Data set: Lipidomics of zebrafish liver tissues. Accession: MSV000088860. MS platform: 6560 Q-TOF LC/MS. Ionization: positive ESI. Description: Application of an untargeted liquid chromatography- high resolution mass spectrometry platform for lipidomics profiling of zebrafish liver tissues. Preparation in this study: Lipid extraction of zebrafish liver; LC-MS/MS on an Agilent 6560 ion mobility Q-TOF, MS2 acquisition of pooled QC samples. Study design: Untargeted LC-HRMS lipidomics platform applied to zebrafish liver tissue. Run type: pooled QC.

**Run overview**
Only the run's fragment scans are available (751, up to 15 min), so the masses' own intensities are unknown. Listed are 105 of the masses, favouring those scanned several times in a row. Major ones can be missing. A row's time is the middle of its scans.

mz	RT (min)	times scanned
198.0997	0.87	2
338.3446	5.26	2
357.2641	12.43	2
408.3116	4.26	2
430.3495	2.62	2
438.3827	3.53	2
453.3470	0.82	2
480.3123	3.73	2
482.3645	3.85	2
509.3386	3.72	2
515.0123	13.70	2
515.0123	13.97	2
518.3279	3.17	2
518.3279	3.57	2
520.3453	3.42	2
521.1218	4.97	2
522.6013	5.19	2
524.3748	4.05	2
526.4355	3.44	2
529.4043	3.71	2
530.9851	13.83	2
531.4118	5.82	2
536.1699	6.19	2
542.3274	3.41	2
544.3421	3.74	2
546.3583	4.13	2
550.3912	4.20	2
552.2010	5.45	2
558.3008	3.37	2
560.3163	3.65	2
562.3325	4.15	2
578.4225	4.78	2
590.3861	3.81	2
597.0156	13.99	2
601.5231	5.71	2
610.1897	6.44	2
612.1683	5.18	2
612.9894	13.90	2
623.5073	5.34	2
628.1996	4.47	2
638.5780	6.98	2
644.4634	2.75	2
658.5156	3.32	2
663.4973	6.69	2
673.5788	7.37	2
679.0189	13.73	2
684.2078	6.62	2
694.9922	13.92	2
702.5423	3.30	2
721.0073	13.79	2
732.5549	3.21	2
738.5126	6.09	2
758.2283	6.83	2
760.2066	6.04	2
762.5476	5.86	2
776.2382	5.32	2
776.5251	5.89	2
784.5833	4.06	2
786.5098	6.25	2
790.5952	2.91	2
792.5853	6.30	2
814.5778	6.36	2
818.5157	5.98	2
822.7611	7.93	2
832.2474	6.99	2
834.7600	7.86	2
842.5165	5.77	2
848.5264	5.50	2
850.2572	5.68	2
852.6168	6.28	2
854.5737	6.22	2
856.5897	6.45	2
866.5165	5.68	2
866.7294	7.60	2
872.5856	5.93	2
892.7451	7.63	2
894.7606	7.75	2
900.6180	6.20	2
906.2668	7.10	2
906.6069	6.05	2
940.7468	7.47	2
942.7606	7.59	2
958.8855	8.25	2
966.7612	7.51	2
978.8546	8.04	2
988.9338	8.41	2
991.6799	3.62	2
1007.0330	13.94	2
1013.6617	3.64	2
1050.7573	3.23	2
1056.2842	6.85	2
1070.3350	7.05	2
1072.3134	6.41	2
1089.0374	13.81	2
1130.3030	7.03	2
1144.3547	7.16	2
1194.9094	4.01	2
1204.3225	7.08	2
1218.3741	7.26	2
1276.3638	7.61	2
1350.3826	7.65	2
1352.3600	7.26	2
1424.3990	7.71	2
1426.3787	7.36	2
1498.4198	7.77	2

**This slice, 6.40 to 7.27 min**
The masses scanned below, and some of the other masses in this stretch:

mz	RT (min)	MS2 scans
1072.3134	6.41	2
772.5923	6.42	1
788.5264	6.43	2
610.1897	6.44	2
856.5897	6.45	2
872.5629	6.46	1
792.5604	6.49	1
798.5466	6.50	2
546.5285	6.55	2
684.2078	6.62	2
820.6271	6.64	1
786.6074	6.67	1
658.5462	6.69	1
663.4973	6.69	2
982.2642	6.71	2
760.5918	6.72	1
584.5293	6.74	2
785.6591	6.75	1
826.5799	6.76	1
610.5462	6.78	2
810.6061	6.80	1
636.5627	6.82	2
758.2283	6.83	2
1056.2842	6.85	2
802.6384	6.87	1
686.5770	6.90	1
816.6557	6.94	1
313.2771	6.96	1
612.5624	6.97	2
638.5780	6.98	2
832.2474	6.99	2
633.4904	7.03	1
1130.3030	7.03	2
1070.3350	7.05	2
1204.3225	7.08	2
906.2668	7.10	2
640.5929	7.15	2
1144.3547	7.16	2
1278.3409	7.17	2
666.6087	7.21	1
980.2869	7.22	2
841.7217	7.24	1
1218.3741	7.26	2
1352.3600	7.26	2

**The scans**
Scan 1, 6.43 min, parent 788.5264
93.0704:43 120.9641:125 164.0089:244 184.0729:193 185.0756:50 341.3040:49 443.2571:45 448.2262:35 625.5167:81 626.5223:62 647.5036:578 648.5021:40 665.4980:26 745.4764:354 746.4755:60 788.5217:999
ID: Tentative composition C43H76NNaO8P+.
Fragment ions:
  788.5217 C43H76NNaO8P+ precursor
  745.4764 C41H71NaO8P+ loss of C2H5N
  647.5036 C39H70NO4P+•
  341.3040 C21H41O3+
  164.0089 C2H8NNaO4P+
  93.0704 C7H9+

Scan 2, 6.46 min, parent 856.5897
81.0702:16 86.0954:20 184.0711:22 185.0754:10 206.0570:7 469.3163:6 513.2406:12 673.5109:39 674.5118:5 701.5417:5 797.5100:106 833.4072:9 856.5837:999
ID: Likely formula C48H84NO8P ([M+Na]+, ion C48H84NNaO8P+). Likely class: Glycerophospholipids. A better scan would help confirm this.
Fragment ions:
  856.5837 C48H84NNaO8P+ precursor
  797.5100 C45H75NaO8P+ loss of C3H9N
  86.0954 C5H12N+
  81.0702 C6H9+

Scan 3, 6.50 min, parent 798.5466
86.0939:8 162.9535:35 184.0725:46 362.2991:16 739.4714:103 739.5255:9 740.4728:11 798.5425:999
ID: Tentative composition C42H82KNO8P+. A better scan would help confirm this.

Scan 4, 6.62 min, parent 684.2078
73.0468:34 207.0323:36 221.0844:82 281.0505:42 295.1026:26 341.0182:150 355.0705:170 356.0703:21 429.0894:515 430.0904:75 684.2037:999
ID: Reads as siloxane background ion.

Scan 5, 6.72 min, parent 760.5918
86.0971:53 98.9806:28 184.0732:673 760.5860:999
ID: PC 34:1, C42H82NO8P, [M+H]+; phosphatidylcholine by its class-specific fragments.
Fragment ions:
  760.5860 C42H83NO8P+ precursor
  184.0732 C5H15NO4P+
  86.0971 C5H12N+

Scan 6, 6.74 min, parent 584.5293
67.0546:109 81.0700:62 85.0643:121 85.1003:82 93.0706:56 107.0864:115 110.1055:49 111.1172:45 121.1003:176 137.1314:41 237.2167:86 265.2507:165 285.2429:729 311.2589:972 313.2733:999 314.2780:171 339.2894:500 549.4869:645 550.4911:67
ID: Level 3: DG 32:1 | C35H66O5 | [M+NH4]+.
Fragment ions:
  549.4869 C35H65O4+ loss of H2O + NH3
  339.2894 C21H39O3+
  313.2733 C19H37O3+
  285.2429 C17H33O3+
  137.1314 C10H17+
  121.1003 C9H13+
  111.1172 C8H15+
  93.0706 C7H9+
  85.1003 C6H13+
  85.0643 C5H9O+
  81.0700 C6H9+
  67.0546 C5H7+

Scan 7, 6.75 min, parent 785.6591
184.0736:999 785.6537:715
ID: [M+H]+ of SM 40:2;O2, C45H89N2O6P (rule-based lipid annotation). Sum composition; the individual chains are not resolved.
Fragment ions:
  785.6537 C45H90N2O6P+ precursor
  184.0736 C5H15NO4P+

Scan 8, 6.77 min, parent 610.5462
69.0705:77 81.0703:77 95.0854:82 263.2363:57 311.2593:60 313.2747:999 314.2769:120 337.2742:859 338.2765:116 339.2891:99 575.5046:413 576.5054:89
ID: Level 3: DG 16:0_18:2 | C37H68O5 | [M+NH4]+.
Fragment ions:
  339.2891 C21H39O3+
  337.2742 C21H37O3+
  263.2363 C18H31O+
  95.0854 C7H11+
  81.0703 C6H9+
  69.0705 C5H9+

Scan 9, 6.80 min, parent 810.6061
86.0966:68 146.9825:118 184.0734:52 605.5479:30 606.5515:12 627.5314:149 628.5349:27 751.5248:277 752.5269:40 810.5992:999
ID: The ion is C44H86NNaO8P+.
Fragment ions:
  810.5992 C44H86NNaO8P+ precursor
  751.5248 C41H77NaO8P+ loss of C3H9N
  627.5314 C39H72NaO4+
  146.9825 C2H5NaO4P+
  86.0966 C5H12N+

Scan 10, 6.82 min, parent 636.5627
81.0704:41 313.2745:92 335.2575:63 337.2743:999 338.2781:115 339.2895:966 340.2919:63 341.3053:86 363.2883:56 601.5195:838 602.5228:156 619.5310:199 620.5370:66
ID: Lipid: DG 18:1_18:2 (C39H70O5, [M+NH4]+).
Fragment ions:
  601.5195 C39H69O4+ loss of H2O + NH3
  363.2883 C23H39O3+
  341.3053 C21H41O3+
  339.2895 C21H39O3+
  337.2743 C21H37O3+
  335.2575 C21H35O3+
  81.0704 C6H9+

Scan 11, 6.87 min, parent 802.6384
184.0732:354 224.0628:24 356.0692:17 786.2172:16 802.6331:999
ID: Lipid: PC 37:1 (C45H88NO8P, [M+H]+).
Fragment ions:
  802.6331 C45H89NO8P+ precursor
  184.0732 C5H15NO4P+

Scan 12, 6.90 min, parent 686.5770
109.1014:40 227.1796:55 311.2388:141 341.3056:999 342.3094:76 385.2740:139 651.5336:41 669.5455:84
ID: diacylglycerol; DG 18:0_22:6; C43H72O5; [M+NH4]+.
Fragment ions:
  669.5455 C43H73O5+ loss of NH3
  651.5336 C43H71O4+ loss of H2O + NH3
  385.2740 C25H37O3+
  341.3056 C21H41O3+
  227.1796 C17H23+
  109.1014 C8H13+

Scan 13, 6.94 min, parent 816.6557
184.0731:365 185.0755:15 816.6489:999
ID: Likely formula C46H90NO8P ([M+H]+, ion C46H91NO8P+). Likely class: Glycerophospholipids.
Fragment ions:
  816.6489 C46H91NO8P+ precursor
  184.0731 C5H15NO4P+

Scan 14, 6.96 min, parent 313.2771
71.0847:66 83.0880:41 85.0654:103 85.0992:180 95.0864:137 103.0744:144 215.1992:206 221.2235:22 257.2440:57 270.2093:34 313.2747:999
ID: Tentative composition C19H37O3+. A better scan would help confirm this.

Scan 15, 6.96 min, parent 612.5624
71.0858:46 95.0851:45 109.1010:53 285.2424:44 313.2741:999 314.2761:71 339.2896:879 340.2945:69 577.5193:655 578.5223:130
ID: Fragments are those of a diacylglycerol. Mass fits DG 16:0_18:1, C37H70O5, as [M+NH4]+.
Fragment ions:
  577.5193 C37H69O4+ loss of H2O + NH3
  339.2896 C21H39O3+
  313.2741 C19H37O3+
  285.2424 C17H33O3+
  109.1010 C8H13+
  95.0851 C7H11+
  71.0858 C5H11+

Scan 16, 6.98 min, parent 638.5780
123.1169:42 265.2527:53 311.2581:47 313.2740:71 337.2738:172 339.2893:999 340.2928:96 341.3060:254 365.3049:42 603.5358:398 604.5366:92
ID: The ion is C39H76NO5+. Likely class: Glycerolipids.
Fragment ions:
  365.3049 C23H41O3+
  341.3060 C24H39N+•
  339.2893 C21H39O3+
  337.2738 C21H37O3+
  313.2740 C19H37O3+
  311.2581 C19H35O3+
  265.2527 C18H33O+
  123.1169 C9H15+

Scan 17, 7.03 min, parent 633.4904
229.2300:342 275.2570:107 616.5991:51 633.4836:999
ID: Elutes with scan 15, and the two masses fit one molecule, C37H70O5, as [M+NH4]+ there and [M+K]+ here. So this ion is probably C37H70KO5+.

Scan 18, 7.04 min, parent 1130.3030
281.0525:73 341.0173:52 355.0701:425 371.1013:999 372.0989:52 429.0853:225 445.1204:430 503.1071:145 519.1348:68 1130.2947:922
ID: Reads as siloxane background ion.

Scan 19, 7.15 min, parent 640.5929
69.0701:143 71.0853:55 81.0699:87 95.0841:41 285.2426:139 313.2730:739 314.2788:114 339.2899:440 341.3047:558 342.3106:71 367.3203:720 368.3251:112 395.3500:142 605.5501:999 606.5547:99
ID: DG 36:1, C39H74O5, [M+NH4]+; diacylglycerol by its class-specific fragments.
Fragment ions:
  605.5501 C39H73O4+ loss of H2O + NH3
  395.3500 C25H47O3+
  367.3203 C23H43O3+
  341.3047 C21H41O3+
  339.2899 C21H39O3+
  313.2730 C19H37O3+
  285.2426 C17H33O3+
  81.0699 C6H9+
  71.0853 C5H11+
  69.0701 C5H9+

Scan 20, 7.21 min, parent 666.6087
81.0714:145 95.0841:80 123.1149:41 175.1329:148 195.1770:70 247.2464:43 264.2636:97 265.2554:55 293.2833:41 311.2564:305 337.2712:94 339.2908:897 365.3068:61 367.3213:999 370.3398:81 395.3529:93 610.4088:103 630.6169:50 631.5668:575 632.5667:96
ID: The ion is C41H80NO5+. Likely class: Glycerolipids. A better scan would help confirm this.
Fragment ions:
  631.5668 C41H75O4+ loss of H2O + NH3
  367.3213 C23H43O3+
  339.2908 C24H37N+•
  293.2833 C20H37O+
  175.1329 C9H19O3+

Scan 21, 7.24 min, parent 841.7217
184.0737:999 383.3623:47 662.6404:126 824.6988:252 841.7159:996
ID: Level 3: SM 44:2;O2 | C49H97N2O6P | [M+H]+.
Fragment ions:
  841.7159 C49H98N2O6P+ precursor
  383.3623 C23H47N2O2+
  184.0737 C5H15NO4P+

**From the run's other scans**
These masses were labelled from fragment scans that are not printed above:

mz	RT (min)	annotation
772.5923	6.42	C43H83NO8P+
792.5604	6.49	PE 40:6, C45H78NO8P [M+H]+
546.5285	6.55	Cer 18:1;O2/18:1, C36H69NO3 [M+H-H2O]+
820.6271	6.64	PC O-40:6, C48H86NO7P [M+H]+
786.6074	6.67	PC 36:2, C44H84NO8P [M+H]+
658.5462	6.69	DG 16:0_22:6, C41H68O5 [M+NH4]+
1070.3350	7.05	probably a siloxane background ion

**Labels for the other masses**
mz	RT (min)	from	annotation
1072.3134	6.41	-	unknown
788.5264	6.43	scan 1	tentatively C43H76NNaO8P+
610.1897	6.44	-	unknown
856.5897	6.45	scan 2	probably C48H84NO8P [M+Na]+
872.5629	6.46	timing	probably [M+K]+ of the molecule that gives 856.5897 (C48H84NO8P)
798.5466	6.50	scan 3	tentatively C42H82KNO8P+
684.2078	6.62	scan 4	probably a siloxane background ion
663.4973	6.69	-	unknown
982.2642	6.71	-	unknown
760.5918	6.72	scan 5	PC 34:1, C42H82NO8P [M+H]+
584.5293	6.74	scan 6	DG 32:1, C35H66O5 [M+NH4]+
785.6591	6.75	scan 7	SM 40:2;O2, C45H89N2O6P [M+H]+
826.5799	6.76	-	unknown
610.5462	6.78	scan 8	DG 16:0_18:2, C37H68O5 [M+NH4]+
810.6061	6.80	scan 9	C44H86NNaO8P+
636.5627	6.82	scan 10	DG 18:1_18:2, C39H70O5 [M+NH4]+
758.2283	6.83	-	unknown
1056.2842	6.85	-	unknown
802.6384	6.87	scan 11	PC 37:1, C45H88NO8P [M+H]+
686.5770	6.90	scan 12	DG 18:0_22:6, C43H72O5 [M+NH4]+
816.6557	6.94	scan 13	probably C46H90NO8P [M+H]+
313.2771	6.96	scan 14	tentatively C19H37O3+
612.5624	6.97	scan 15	DG 16:0_18:1, C37H70O5 [M+NH4]+
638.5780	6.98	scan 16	C39H76NO5+
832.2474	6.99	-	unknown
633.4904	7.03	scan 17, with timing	probably [M+K]+ of the molecule that gives 612.5624 (DG 16:0_18:1)
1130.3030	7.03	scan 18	probably a siloxane background ion
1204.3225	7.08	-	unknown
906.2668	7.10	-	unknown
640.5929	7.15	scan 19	DG 36:1, C39H74O5 [M+NH4]+
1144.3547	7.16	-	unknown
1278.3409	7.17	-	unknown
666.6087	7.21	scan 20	probably C41H80NO5+
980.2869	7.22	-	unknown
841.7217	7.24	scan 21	SM 44:2;O2, C49H97N2O6P [M+H]+
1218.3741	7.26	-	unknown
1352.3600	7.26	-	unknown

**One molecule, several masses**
- At 6.45 min, 2 masses probably come from one molecule, C48H84NO8P: 856.5897 [M+Na]+ and 872.5629 [M+K]+.
- At 6.97 min, 2 masses probably come from one molecule, DG 16:0_18:1 (C37H70O5): 612.5624 [M+NH4]+ and 633.4904 [M+K]+.